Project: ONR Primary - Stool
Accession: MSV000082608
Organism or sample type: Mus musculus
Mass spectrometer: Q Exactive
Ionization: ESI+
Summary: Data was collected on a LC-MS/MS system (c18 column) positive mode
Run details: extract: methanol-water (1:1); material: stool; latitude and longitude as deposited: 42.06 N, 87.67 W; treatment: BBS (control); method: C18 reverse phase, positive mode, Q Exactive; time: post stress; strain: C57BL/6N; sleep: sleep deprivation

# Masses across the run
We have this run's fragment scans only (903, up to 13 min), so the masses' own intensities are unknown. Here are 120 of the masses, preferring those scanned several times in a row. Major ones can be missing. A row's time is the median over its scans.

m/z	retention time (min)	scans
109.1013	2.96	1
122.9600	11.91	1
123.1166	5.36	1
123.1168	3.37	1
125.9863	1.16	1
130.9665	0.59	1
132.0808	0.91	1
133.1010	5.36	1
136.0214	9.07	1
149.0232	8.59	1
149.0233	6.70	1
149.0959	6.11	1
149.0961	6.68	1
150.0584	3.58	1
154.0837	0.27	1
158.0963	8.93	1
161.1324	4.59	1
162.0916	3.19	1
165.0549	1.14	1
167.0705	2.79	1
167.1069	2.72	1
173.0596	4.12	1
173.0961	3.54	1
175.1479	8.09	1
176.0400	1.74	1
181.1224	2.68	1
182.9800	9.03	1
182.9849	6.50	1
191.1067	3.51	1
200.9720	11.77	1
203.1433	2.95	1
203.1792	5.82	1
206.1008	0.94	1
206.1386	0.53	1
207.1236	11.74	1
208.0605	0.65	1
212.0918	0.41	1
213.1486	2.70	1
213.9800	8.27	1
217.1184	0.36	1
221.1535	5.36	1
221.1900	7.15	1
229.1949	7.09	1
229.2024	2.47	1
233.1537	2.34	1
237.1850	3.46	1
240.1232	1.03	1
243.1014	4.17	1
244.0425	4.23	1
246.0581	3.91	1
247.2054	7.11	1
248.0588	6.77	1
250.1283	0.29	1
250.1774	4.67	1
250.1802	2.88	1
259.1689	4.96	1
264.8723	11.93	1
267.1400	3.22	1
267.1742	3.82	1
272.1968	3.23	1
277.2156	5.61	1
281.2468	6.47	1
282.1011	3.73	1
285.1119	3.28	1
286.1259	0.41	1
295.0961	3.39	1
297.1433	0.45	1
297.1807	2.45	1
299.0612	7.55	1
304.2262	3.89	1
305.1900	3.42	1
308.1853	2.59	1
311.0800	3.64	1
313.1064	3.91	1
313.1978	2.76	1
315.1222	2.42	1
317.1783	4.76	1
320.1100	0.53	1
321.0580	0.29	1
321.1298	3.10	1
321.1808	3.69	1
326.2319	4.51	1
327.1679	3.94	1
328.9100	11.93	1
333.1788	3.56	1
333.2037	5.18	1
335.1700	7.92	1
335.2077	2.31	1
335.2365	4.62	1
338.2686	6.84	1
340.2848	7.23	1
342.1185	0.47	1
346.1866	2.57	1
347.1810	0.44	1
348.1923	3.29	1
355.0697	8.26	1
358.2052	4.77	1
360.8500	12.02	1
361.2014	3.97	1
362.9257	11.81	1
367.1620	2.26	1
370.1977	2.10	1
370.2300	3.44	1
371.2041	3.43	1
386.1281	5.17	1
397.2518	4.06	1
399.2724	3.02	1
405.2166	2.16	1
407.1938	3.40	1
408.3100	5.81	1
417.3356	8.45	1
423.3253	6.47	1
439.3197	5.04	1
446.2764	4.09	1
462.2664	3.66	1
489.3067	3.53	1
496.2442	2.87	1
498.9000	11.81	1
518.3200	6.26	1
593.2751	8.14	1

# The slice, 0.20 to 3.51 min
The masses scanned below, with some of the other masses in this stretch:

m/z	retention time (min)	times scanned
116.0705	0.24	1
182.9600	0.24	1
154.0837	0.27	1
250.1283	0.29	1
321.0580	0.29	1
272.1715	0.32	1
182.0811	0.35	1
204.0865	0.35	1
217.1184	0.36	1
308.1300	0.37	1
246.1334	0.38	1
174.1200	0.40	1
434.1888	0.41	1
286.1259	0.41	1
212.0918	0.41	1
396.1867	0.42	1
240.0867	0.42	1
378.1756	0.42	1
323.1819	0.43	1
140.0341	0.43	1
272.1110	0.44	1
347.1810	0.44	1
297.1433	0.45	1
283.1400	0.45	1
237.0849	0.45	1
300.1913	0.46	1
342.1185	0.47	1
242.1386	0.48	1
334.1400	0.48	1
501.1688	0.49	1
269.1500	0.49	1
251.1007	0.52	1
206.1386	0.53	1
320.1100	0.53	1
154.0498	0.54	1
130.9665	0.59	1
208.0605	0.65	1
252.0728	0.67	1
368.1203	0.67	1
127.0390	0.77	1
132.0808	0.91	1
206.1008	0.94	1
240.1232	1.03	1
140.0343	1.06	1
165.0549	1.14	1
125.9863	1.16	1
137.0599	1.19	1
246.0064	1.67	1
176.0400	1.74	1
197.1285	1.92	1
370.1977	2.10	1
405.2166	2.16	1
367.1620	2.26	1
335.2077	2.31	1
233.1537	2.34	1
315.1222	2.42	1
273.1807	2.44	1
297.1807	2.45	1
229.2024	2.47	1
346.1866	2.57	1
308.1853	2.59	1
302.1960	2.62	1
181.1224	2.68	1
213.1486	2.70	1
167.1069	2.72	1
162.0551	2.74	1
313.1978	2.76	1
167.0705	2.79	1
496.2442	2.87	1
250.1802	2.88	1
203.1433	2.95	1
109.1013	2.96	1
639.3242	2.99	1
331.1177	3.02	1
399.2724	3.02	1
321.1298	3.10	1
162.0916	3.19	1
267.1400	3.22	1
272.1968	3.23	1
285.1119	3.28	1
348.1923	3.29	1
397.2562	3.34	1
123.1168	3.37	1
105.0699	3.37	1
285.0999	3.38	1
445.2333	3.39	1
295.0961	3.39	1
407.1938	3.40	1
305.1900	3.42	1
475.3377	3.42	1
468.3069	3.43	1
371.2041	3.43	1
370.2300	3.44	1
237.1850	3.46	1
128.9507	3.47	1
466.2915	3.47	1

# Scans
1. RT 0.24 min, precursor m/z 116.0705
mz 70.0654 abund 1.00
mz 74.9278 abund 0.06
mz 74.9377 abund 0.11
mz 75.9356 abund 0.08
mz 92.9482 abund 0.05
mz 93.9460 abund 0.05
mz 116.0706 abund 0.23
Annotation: [M+H]+ of C5H9NO2: Proline, O=C(O)C1CCCN1. Class: Carboxylic acids and derivatives.
Chance of each structure for C5H9NO2 [M+H]+: Proline, O=C(O)C1CCCN1 0.93 | something else 0.07
Fragment ions: 70.0654 C4H8N+ pyrrolinium (proline/pyrrolidine immonium) | 116.0706 C5H10NO2+ (precursor)

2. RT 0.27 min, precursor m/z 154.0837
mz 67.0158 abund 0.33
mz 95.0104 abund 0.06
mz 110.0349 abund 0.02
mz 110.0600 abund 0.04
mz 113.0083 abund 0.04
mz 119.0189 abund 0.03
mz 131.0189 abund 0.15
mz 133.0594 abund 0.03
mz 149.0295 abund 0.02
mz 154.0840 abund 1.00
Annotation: Likely formula C6H13NO2 ([M+Na]+, ion C6H13NNaO2+).
Chance of each structure for C6H13NO2 [M+Na]+: Leucine, CC(C)CC(N)C(=O)O 0.21 | Alanine betaine, CC(C(=O)[O-])[N+](C)(C)C 0.08 | something else 0.71
Fragment ions: 67.0158 C2H4NaO+ (C4H9NO lost) | 95.0104 C3H4NaO2+ (C3H9N lost) | 154.0840 C6H13NNaO2+ (precursor)

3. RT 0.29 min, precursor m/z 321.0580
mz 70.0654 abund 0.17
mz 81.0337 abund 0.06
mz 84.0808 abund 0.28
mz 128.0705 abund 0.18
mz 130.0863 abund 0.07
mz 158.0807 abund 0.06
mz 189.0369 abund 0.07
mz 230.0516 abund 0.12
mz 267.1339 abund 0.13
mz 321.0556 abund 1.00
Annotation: By mass alone: 130.0863 C6H12NO2+, 128.0705 C6H10NO2+, 84.0808 C5H10N+, 81.0337 C5H5O+, 70.0654 C4H8N+. Possible markers: 84.0808 (lysine or pipecolate immonium), 70.0654 (proline immonium).

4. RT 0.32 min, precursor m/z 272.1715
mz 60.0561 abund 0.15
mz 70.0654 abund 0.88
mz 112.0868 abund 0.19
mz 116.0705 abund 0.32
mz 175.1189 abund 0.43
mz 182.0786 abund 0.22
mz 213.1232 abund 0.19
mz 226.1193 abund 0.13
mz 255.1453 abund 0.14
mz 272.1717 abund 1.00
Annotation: Likely formula C11H21N5O3 ([M+H]+, ion C11H22N5O3+). Class: Carboxylic acids and derivatives.
Chance of each structure for C11H21N5O3 [M+H]+: NC(N)=NCCCC(N)C(=O)N1CCCC1C(=O)O 0.26 | Prolylarginine, N=C(N)NCCCC(NC(=O)C1CCCN1)C(=O)O 0.11 | something else 0.63
Fragment ions: 70.0654 C4H8N+ | 112.0868 C5H10N3+ (C6H12N2O3 lost) | 116.0705 C5H10NO2+ (C6H12N4O lost) | 175.1189 C6H15N4O2+ (C5H7NO lost) | 213.1232 C10H17N2O3+ (CH5N3 lost) | 226.1193 C10H16N3O3+ (CH6N2 lost) | 255.1453 C11H19N4O3+ (NH3 lost) | 272.1717 C11H22N5O3+ (precursor)

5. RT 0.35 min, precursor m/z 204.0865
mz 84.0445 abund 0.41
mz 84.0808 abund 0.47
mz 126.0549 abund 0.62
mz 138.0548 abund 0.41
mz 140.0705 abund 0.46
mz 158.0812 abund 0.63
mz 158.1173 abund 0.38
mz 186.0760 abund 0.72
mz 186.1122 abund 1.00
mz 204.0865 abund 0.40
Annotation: The ion is C8H14NO5+.
Fragment ions: 84.0445 C4H6NO+ (C4H8O4 lost) | 84.0808 C5H10N+ (C3H4O5 lost) | 126.0549 C6H8NO2+ (C2H6O3 lost) | 138.0548 C7H8NO2+ | 140.0705 C7H10NO2+ (CH2O2 + H2O lost) | 158.0812 C7H12NO3+ (CH2O2 lost) | 186.0760 C8H12NO4+ (H2O lost) | 204.0865 C8H14NO5+ (precursor)

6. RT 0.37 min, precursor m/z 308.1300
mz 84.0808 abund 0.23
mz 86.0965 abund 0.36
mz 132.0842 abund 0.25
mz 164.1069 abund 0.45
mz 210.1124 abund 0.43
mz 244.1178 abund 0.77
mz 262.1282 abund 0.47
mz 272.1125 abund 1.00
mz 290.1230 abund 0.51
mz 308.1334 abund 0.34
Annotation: By mass alone: 164.1069 C10H14NO+, 86.0965 C5H12N+, 84.0808 C5H10N+. Possible markers: 86.0965 (leucine or isoleucine immonium), 84.0808 (lysine or pipecolate immonium).

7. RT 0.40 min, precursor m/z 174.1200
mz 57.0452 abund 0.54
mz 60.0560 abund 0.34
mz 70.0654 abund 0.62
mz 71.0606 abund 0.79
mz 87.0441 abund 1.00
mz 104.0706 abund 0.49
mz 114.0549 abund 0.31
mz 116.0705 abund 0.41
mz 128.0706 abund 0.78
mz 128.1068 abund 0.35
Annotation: No annotation.

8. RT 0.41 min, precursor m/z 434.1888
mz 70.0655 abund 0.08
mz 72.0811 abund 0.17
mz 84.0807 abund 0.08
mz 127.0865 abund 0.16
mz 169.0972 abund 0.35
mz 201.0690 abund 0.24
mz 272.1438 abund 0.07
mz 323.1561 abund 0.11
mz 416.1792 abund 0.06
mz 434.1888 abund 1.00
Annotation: Likely formula C17H31N5O4S2 ([M+H]+, ion C17H32N5O4S2+). Class: Carboxylic acids and derivatives.
Fragment ions: 70.0655 C4H8N+ | 72.0811 C4H10N+ | 84.0807 C5H10N+ | 127.0865 C6H11N2O+ | 169.0972 C8H13N2O2+ | 323.1561 C12H27N4O2S2+ (C5H5NO2 lost) | 416.1792 C17H30N5O3S2+ (H2O lost) | 434.1888 C17H32N5O4S2+ (precursor)

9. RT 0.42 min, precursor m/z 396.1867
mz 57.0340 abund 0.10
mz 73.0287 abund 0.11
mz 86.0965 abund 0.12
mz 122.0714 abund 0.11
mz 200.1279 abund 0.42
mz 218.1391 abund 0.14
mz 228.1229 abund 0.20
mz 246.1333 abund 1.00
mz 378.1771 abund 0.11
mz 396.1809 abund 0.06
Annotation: Likely formula C16H29NO10 ([M+H]+, ion C16H30NO10+).
Fragment ions: 57.0340 C3H5O+ | 73.0287 C3H5O2+ | 86.0965 C5H12N+ | 200.1279 C10H18NO3+ (C6H12O7 lost) | 218.1391 C10H20NO4+ (C6H10O6 lost) | 228.1229 C11H18NO4+ (C5H12O6 lost) | 246.1333 C11H20NO5+ (C5H10O5 lost) | 378.1771 C16H28NO9+ (H2O lost)

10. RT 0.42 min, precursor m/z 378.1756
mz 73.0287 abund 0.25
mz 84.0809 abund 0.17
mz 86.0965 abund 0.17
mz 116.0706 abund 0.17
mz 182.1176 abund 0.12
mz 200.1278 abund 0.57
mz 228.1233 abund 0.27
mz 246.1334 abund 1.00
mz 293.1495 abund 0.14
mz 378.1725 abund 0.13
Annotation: Elutes with scan 9, and the two masses fit one molecule, C16H29NO10, as [M+H]+ there and [M+H-H2O]+ here. The ion is then C16H28NO9+.
Fragment ions: 73.0287 C3H5O2+ | 84.0809 C5H10N+ | 86.0965 C5H12N+ | 116.0706 C5H10NO2+ | 182.1176 C10H16NO2+ (C6H12O7 lost) | 200.1278 C10H18NO3+ (C6H10O6 lost) | 228.1233 C11H18NO4+ (C5H10O5 lost) | 246.1334 C11H20NO5+ (C5H8O4 lost) | 378.1725 C16H28NO9+ (precursor)

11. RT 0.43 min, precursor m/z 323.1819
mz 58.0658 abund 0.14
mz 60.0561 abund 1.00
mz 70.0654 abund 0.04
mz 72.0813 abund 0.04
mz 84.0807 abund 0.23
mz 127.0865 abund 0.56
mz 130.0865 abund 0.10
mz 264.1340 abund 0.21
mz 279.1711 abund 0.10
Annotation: Tentative composition C14H23N6O3+.
Fragment ions: 58.0658 C3H8N+ | 70.0654 C4H8N+ | 72.0813 C4H10N+ | 84.0807 C5H10N+ | 127.0865 C6H11N2O+ (C8H12N4O2 lost) | 130.0865 C6H12NO2+ (C8H11N5O lost) | 264.1340 C13H18N3O3+ (CH5N3 lost)

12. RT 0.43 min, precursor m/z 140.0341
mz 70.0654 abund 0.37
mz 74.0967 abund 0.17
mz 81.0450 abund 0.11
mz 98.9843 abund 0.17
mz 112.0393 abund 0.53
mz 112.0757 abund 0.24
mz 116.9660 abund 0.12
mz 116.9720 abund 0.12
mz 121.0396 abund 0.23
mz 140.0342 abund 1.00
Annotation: Likely formula C6H5NO3 ([M+H]+, ion C6H6NO3+).

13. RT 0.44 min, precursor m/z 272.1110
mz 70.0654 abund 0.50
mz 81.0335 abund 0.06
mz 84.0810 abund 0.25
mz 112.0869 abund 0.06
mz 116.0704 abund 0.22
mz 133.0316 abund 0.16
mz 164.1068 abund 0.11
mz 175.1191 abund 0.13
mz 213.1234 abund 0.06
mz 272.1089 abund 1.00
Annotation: By mass alone: 116.0704 C5H10NO2+, 112.0869 C5H10N3+, 84.0810 C5H10N+, 81.0335 C5H5O+, 70.0654 C4H8N+. Possible markers: 84.0810 (lysine or pipecolate immonium), 70.0654 (proline immonium).

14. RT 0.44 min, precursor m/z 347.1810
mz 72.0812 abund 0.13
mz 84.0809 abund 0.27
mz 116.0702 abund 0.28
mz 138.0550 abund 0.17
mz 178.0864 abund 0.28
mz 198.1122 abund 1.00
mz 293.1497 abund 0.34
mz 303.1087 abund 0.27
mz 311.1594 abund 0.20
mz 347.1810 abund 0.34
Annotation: Likely formula C15H26N2O7 ([M+H]+, ion C15H27N2O7+). This scan alone may not settle the call.
Fragment ions: 72.0812 C4H10N+ | 84.0809 C5H10N+ | 116.0702 C5H10NO2+ | 138.0550 C7H8NO2+ | 178.0864 C10H12NO2+ | 198.1122 C10H16NO3+ (C5H11NO4 lost) | 293.1497 C15H21N2O4+ (3 H2O lost) | 311.1594 C15H23N2O5+ (2 H2O lost) | 347.1810 C15H27N2O7+ (precursor)

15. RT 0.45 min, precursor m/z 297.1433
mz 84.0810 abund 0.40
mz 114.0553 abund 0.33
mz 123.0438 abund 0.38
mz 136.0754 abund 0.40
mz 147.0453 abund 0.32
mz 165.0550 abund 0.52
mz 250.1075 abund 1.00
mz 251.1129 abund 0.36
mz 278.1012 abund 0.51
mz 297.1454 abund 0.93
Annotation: Likely formula C14H20N2O5 ([M+H]+, ion C14H21N2O5+).
Fragment ions: 84.0810 C5H10N+ | 114.0553 C5H8NO2+ (C9H13NO3 lost) | 123.0438 C7H7O2+ (C7H14N2O3 lost) | 136.0754 C8H10NO+ (C6H11NO4 lost) | 165.0550 C9H9O3+ (C5H12N2O2 lost) | 250.1075 C13H16NO4+ (CH5NO lost) | 297.1454 C14H21N2O5+ (precursor)

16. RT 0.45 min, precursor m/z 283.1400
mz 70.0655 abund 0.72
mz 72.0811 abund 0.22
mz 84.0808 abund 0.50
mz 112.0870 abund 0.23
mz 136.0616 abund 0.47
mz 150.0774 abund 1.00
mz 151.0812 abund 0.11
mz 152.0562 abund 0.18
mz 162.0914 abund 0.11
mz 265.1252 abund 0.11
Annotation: Tentative composition C12H19N4O4+. The call may need more than this one scan.
Fragment ions: 70.0655 C4H8N+ | 72.0811 C4H10N+ | 84.0808 C5H10N+ (C7H9N3O4 lost) | 112.0870 C5H10N3+ (C7H9NO4 lost) | 162.0914 C10H12NO+ (C2H7N3O3 lost)

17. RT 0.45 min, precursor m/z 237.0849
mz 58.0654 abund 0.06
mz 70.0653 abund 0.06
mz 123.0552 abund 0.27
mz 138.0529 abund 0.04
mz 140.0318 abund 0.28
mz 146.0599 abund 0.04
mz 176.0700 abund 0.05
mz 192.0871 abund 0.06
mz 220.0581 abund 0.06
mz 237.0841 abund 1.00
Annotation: Tentative composition C9H14N2NaO4+.
Fragment ions: 58.0654 C3H8N+ (C6H6NNaO4 lost) | 70.0653 C4H8N+ (C5H6NNaO4 lost) | 123.0552 C6H7N2O+ (C3H7NaO3 lost) | 138.0529 C5H9NNaO2+ (C4H5NO2 lost) | 140.0318 C4H7NNaO3+ (C5H7NO lost) | 146.0599 C9H8NO+ | 220.0581 C9H11NNaO4+ (NH3 lost) | 237.0841 C9H14N2NaO4+ (precursor)

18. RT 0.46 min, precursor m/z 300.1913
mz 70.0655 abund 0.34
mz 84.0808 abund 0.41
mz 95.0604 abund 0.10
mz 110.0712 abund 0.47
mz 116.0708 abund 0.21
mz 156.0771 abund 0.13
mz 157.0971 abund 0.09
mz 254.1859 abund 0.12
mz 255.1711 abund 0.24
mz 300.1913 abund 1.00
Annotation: Tentative composition C14H26N3O4+.
Fragment ions: 70.0655 C4H8N+ | 84.0808 C5H10N+ | 95.0604 C5H7N2+ | 110.0712 C5H8N3+ (C9H18O4 lost) | 116.0708 C5H10NO2+ (C9H16N2O2 lost) | 156.0771 C6H10N3O2+ (C8H16O2 lost) | 157.0971 C7H13N2O2+ (C7H13NO2 lost) | 254.1859 C13H24N3O2+ (CH2O2 lost) | 255.1711 C13H23N2O3+ (CH3NO lost) | 300.1913 C14H26N3O4+ (precursor)

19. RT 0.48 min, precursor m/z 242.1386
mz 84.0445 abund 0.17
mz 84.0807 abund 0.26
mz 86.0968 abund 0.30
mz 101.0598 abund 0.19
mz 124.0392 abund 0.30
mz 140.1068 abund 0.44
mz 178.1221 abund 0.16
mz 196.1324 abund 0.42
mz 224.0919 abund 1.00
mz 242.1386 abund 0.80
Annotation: Likely formula C12H19NO4 ([M+H]+, ion C12H20NO4+).
Fragment ions: 84.0445 C4H6NO+ (C8H14O3 lost) | 84.0807 C5H10N+ (C7H10O4 lost) | 86.0968 C5H12N+ (C7H8O4 lost) | 101.0598 C5H9O2+ (C7H11NO2 lost) | 124.0392 C6H6NO2+ (C6H14O2 lost) | 140.1068 C8H14NO+ (C4H6O3 lost) | 178.1221 C11H16NO+ (CH2O2 + H2O lost) | 196.1324 C11H18NO2+ (CH2O2 lost) | 242.1386 C12H20NO4+ (precursor)

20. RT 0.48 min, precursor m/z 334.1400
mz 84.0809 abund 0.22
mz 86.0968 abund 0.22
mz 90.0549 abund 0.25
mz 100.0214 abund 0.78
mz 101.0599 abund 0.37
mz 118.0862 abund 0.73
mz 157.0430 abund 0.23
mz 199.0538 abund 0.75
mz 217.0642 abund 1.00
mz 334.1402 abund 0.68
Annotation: Tentative composition C16H20N3O5+. This scan alone may not settle the call.
Fragment ions: 84.0809 C5H10N+ | 86.0968 C5H12N+ | 90.0549 C3H8NO2+ | 101.0599 C5H9O2+ | 118.0862 C5H12NO2+ | 334.1402 C16H20N3O5+ (precursor)

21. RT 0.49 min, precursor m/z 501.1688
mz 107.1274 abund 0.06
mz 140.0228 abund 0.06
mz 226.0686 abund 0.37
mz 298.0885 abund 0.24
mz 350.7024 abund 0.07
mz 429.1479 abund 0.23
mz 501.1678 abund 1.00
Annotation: [M+Na]+ of C19H30N2O12; best candidate, uncertain: (NAG)(anNAM)-None, CC(=O)NC1C(OC2C3COC(O3)C(NC(C)=O)C2OC(C)C(=O)O)OC(CO)C(O)C1O.
Chance of each structure for C19H30N2O12 [M+Na]+: (NAG)(anNAM)-None, CC(=O)NC1C(OC2C3COC(O3)C(NC(C)=O)C2OC(C)C(=O)O)OC(CO)C(O)C1O 0.56 | something else 0.44
Fragment ions: 140.0228 C8H5NaO+• | 226.0686 C8H13NNaO5+ | 298.0885 C11H17NNaO7+ | 429.1479 C16H26N2NaO10+ (C3H4O2 lost) | 501.1678 C19H30N2NaO12+ (precursor)

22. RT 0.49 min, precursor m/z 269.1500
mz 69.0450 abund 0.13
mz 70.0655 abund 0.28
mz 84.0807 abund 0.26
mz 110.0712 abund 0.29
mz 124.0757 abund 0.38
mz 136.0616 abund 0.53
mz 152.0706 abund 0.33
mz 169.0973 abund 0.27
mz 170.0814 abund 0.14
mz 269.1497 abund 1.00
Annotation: Tentative composition C13H21N2O4+. This scan alone may not settle the call.
Fragment ions: 69.0450 C3H5N2+ | 70.0655 C4H8N+ (C9H13NO4 lost) | 84.0807 C5H10N+ (C8H11NO4 lost) | 124.0757 C7H10NO+ (C6H11NO3 lost) | 152.0706 C8H10NO2+ (C5H11NO2 lost) | 169.0973 C8H13N2O2+ (C5H8O2 lost) | 170.0814 C8H12NO3+ (C5H9NO lost) | 269.1497 C13H21N2O4+ (precursor)

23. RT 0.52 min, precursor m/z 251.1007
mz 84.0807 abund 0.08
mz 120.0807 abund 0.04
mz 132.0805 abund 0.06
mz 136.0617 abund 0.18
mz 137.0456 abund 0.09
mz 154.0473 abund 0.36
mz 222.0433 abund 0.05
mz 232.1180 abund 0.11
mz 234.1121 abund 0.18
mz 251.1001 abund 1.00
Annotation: Tentative composition C10H16N2NaO4+.
Fragment ions: 84.0807 C5H10N+ (C5H6NNaO4 lost) | 120.0807 C8H10N+ (C2H6NNaO4 lost) | 132.0805 C9H10N+ | 154.0473 C5H9NNaO3+ (C5H7NO lost) | 251.1001 C10H16N2NaO4+ (precursor)

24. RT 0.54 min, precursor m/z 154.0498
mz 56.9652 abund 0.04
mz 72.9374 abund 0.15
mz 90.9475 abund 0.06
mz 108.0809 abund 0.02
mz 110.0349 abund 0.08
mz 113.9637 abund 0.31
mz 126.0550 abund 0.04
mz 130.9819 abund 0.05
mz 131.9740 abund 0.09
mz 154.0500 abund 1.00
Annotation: Reads as inorganic or metal-containing ion.

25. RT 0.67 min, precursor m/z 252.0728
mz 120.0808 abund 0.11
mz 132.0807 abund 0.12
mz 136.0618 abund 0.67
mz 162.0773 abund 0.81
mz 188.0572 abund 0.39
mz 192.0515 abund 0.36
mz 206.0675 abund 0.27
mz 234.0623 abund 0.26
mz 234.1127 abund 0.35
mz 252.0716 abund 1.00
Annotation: The ion is C9H10N5O4+.
Fragment ions: 136.0618 C5H6N5+ (C4H4O4 lost) | 162.0773 C7H8N5+ (C2H2O4 lost) | 188.0572 C8H6N5O+ (CH2O2 + H2O lost) | 192.0515 C7H6N5O2+ (C2H4O2 lost) | 206.0675 C8H8N5O2+ (CH2O2 lost) | 234.0623 C9H8N5O3+ (H2O lost) | 252.0716 C9H10N5O4+ (precursor)

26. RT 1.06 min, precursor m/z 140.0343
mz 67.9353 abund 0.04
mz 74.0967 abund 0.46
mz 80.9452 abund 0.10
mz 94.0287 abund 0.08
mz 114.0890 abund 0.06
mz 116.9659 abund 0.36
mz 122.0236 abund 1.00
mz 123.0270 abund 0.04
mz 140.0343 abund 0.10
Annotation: Likely formula C6H5NO3 ([M+H]+, ion C6H6NO3+).
Chance of each structure for C6H5NO3 [M+H]+: 2-hydroxy-2H-pyridine-5-carboxylic acid, O=C(O)C1=C=NC(O)C=C1 0.06 | 5-formyl-1H-pyrrole-2-carboxylic acid, O=Cc1ccc(C(=O)O)[nH]1 0.05 | something else 0.89
Fragment ions: 94.0287 C5H4NO+ (CH2O2 lost) | 122.0236 C6H4NO2+ (H2O lost) | 140.0343 C6H6NO3+ (precursor)

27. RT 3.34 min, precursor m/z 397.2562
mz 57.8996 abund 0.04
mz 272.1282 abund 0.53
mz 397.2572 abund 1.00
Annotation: Tentative composition C20H38NaO6+. This scan alone may not settle the call.

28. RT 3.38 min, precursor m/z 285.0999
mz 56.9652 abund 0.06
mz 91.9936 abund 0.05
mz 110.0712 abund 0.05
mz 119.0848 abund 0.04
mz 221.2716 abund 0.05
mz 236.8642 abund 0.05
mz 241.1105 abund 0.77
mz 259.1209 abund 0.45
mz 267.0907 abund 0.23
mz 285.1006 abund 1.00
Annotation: Losses from the precursor: CO2 to 241.1105. By mass alone: 119.0848 C9H11+, 110.0712 C5H8N3+.

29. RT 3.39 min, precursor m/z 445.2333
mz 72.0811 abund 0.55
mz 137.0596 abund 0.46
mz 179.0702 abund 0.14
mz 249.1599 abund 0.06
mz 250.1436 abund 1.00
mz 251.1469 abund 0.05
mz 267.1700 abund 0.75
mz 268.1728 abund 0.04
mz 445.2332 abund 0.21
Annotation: [M+H]+ of C24H32N2O6; best candidate, uncertain: JBIR-94, COc1cc(CCC(=O)NCCCCNC(=O)CCc2ccc(O)c(OC)c2)ccc1O.
Chance of each structure for C24H32N2O6 [M+H]+: JBIR-94, COc1cc(CCC(=O)NCCCCNC(=O)CCc2ccc(O)c(OC)c2)ccc1O 0.70 | something else 0.30
Fragment ions: 72.0811 C4H10N+ | 137.0596 C8H9O2+ | 179.0702 C10H11O3+ | 249.1599 C14H21N2O2+ (C10H12O4 lost) | 250.1436 C14H20NO3+ (C10H13NO3 lost) | 267.1700 C14H23N2O3+ (C10H10O3 lost) | 445.2332 C24H33N2O6+ (precursor)

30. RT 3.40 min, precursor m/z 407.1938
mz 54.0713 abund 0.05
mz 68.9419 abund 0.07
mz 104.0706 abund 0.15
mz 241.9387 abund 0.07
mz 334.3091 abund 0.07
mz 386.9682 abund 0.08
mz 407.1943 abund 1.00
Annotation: The ion is C22H28N2NaO4+. This ion alone may not settle the call.

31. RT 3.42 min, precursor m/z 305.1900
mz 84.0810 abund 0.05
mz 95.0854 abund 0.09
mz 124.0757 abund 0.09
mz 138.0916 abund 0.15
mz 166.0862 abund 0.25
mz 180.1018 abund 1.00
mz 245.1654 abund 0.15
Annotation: By mass alone: 95.0854 C7H11+.

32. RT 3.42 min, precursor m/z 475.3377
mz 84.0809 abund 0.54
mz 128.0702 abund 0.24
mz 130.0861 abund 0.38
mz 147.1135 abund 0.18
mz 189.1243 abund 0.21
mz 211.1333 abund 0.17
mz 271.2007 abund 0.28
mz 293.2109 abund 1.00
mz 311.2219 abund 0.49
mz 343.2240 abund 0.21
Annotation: Tentative composition C24H47N2O7+.
Fragment ions: 84.0809 C5H10N+ | 128.0702 C6H10NO2+ | 130.0861 C6H12NO2+ | 147.1135 C6H15N2O2+ | 189.1243 C8H17N2O3+ | 211.1333 C12H19O3+ | 271.2007 C14H27N2O3+ | 311.2219 C18H31O4+ (C6H16N2O3 lost) | 343.2240 C17H31N2O5+ (C7H16O2 lost)

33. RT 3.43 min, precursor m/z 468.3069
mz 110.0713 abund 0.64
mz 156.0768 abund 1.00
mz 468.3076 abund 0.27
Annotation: Tentative composition C24H42N3O6+. This scan alone may not settle the call.
Fragment ions: 110.0713 C5H8N3+ | 156.0768 C6H10N3O2+ | 468.3076 C24H42N3O6+ (precursor)

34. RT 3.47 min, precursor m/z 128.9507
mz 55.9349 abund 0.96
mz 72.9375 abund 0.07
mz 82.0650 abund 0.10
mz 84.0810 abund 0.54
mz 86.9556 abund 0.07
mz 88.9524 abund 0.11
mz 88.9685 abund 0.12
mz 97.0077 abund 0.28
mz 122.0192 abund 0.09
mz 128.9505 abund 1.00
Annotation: Reads as inorganic or metal-containing ion.

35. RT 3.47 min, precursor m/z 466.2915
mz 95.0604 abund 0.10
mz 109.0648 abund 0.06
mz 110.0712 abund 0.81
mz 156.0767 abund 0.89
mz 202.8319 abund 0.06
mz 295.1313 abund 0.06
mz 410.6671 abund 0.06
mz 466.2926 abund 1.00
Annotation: Tentative composition C24H40N3O6+.
Fragment ions: 95.0604 C5H7N2+ | 109.0648 C7H9O+ | 110.0712 C5H8N3+ | 156.0767 C6H10N3O2+ | 466.2926 C24H40N3O6+ (precursor)

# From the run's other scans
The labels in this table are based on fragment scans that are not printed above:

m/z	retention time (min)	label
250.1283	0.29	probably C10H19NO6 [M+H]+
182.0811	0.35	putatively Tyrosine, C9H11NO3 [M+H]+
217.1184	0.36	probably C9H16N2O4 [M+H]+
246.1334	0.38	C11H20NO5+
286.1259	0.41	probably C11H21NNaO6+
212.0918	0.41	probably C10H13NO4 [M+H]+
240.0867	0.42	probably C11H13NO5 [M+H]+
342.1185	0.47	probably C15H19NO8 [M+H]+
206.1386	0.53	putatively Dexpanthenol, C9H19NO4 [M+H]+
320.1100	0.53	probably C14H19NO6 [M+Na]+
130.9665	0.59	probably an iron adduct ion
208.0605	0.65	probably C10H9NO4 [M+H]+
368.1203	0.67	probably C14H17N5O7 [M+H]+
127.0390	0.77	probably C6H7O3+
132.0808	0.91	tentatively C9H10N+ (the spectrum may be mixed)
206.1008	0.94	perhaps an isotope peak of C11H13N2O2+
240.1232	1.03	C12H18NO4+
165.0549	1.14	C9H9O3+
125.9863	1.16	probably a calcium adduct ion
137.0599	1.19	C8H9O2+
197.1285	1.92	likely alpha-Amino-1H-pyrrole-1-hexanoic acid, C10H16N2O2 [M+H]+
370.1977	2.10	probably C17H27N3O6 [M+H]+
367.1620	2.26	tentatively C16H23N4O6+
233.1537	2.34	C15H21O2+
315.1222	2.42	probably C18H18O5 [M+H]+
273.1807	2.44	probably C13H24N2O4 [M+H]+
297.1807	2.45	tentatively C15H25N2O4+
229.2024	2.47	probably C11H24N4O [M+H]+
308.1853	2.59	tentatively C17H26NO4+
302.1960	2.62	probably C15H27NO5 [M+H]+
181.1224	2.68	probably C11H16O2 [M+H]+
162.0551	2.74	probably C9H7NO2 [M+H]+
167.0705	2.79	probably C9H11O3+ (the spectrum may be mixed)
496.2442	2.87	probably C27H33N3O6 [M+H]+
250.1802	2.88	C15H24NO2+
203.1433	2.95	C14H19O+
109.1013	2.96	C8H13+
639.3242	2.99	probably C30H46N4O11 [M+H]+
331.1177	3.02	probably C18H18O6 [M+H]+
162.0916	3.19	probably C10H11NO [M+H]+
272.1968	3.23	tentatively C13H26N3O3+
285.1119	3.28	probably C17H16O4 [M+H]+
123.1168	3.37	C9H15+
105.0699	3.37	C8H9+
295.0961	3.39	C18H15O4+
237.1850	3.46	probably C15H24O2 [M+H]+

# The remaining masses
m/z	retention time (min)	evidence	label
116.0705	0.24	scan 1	Proline, C5H9NO2 [M+H]+
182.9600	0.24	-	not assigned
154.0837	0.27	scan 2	probably C6H13NO2 [M+Na]+
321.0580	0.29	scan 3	not assigned
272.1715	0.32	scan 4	probably C11H21N5O3 [M+H]+
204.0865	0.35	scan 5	C8H14NO5+
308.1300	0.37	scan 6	not assigned
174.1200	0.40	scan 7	not assigned
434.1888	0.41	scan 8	probably C17H31N5O4S2 [M+H]+
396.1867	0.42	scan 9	probably C16H29NO10 [M+H]+
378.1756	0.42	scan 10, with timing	probably [M+H-H2O]+ of the molecule that gives 396.1867 (C16H29NO10)
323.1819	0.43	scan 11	tentatively C14H23N6O3+
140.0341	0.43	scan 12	probably C6H5NO3 [M+H]+
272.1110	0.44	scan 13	not assigned
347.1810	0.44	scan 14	probably C15H26N2O7 [M+H]+
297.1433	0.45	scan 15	probably C14H20N2O5 [M+H]+
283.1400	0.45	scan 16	tentatively C12H19N4O4+
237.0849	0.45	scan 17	tentatively C9H14N2NaO4+
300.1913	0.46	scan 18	tentatively C14H26N3O4+
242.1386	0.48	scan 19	probably C12H19NO4 [M+H]+
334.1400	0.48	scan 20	tentatively C16H20N3O5+
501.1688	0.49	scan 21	tentatively (NAG)(anNAM)-None, C19H30N2O12 [M+Na]+
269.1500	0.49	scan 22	tentatively C13H21N2O4+
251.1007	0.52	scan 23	tentatively C10H16N2NaO4+
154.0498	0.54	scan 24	probably an inorganic or metal-containing ion
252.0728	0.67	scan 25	C9H10N5O4+
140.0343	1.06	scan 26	probably C6H5NO3 [M+H]+
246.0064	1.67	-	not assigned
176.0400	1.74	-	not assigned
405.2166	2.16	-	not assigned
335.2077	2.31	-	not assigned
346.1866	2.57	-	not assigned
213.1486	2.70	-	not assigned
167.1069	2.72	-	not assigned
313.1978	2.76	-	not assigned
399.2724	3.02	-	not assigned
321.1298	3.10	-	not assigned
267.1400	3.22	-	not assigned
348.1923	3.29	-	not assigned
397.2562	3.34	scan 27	tentatively C20H38NaO6+
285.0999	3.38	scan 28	not assigned
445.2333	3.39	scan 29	tentatively JBIR-94, C24H32N2O6 [M+H]+
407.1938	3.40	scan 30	probably C22H28N2NaO4+
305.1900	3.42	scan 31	not assigned
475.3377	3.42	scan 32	tentatively C24H47N2O7+
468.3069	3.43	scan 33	tentatively C24H42N3O6+
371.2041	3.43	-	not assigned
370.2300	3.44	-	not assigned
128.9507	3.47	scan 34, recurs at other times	probably an inorganic or metal-containing ion (perhaps background, or a peak's tail)
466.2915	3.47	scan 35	tentatively C24H40N3O6+

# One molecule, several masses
- At 0.42 min, 2 masses probably come from one molecule, C16H29NO10: 396.1867 [M+H]+ and 378.1756 [M+H-H2O]+.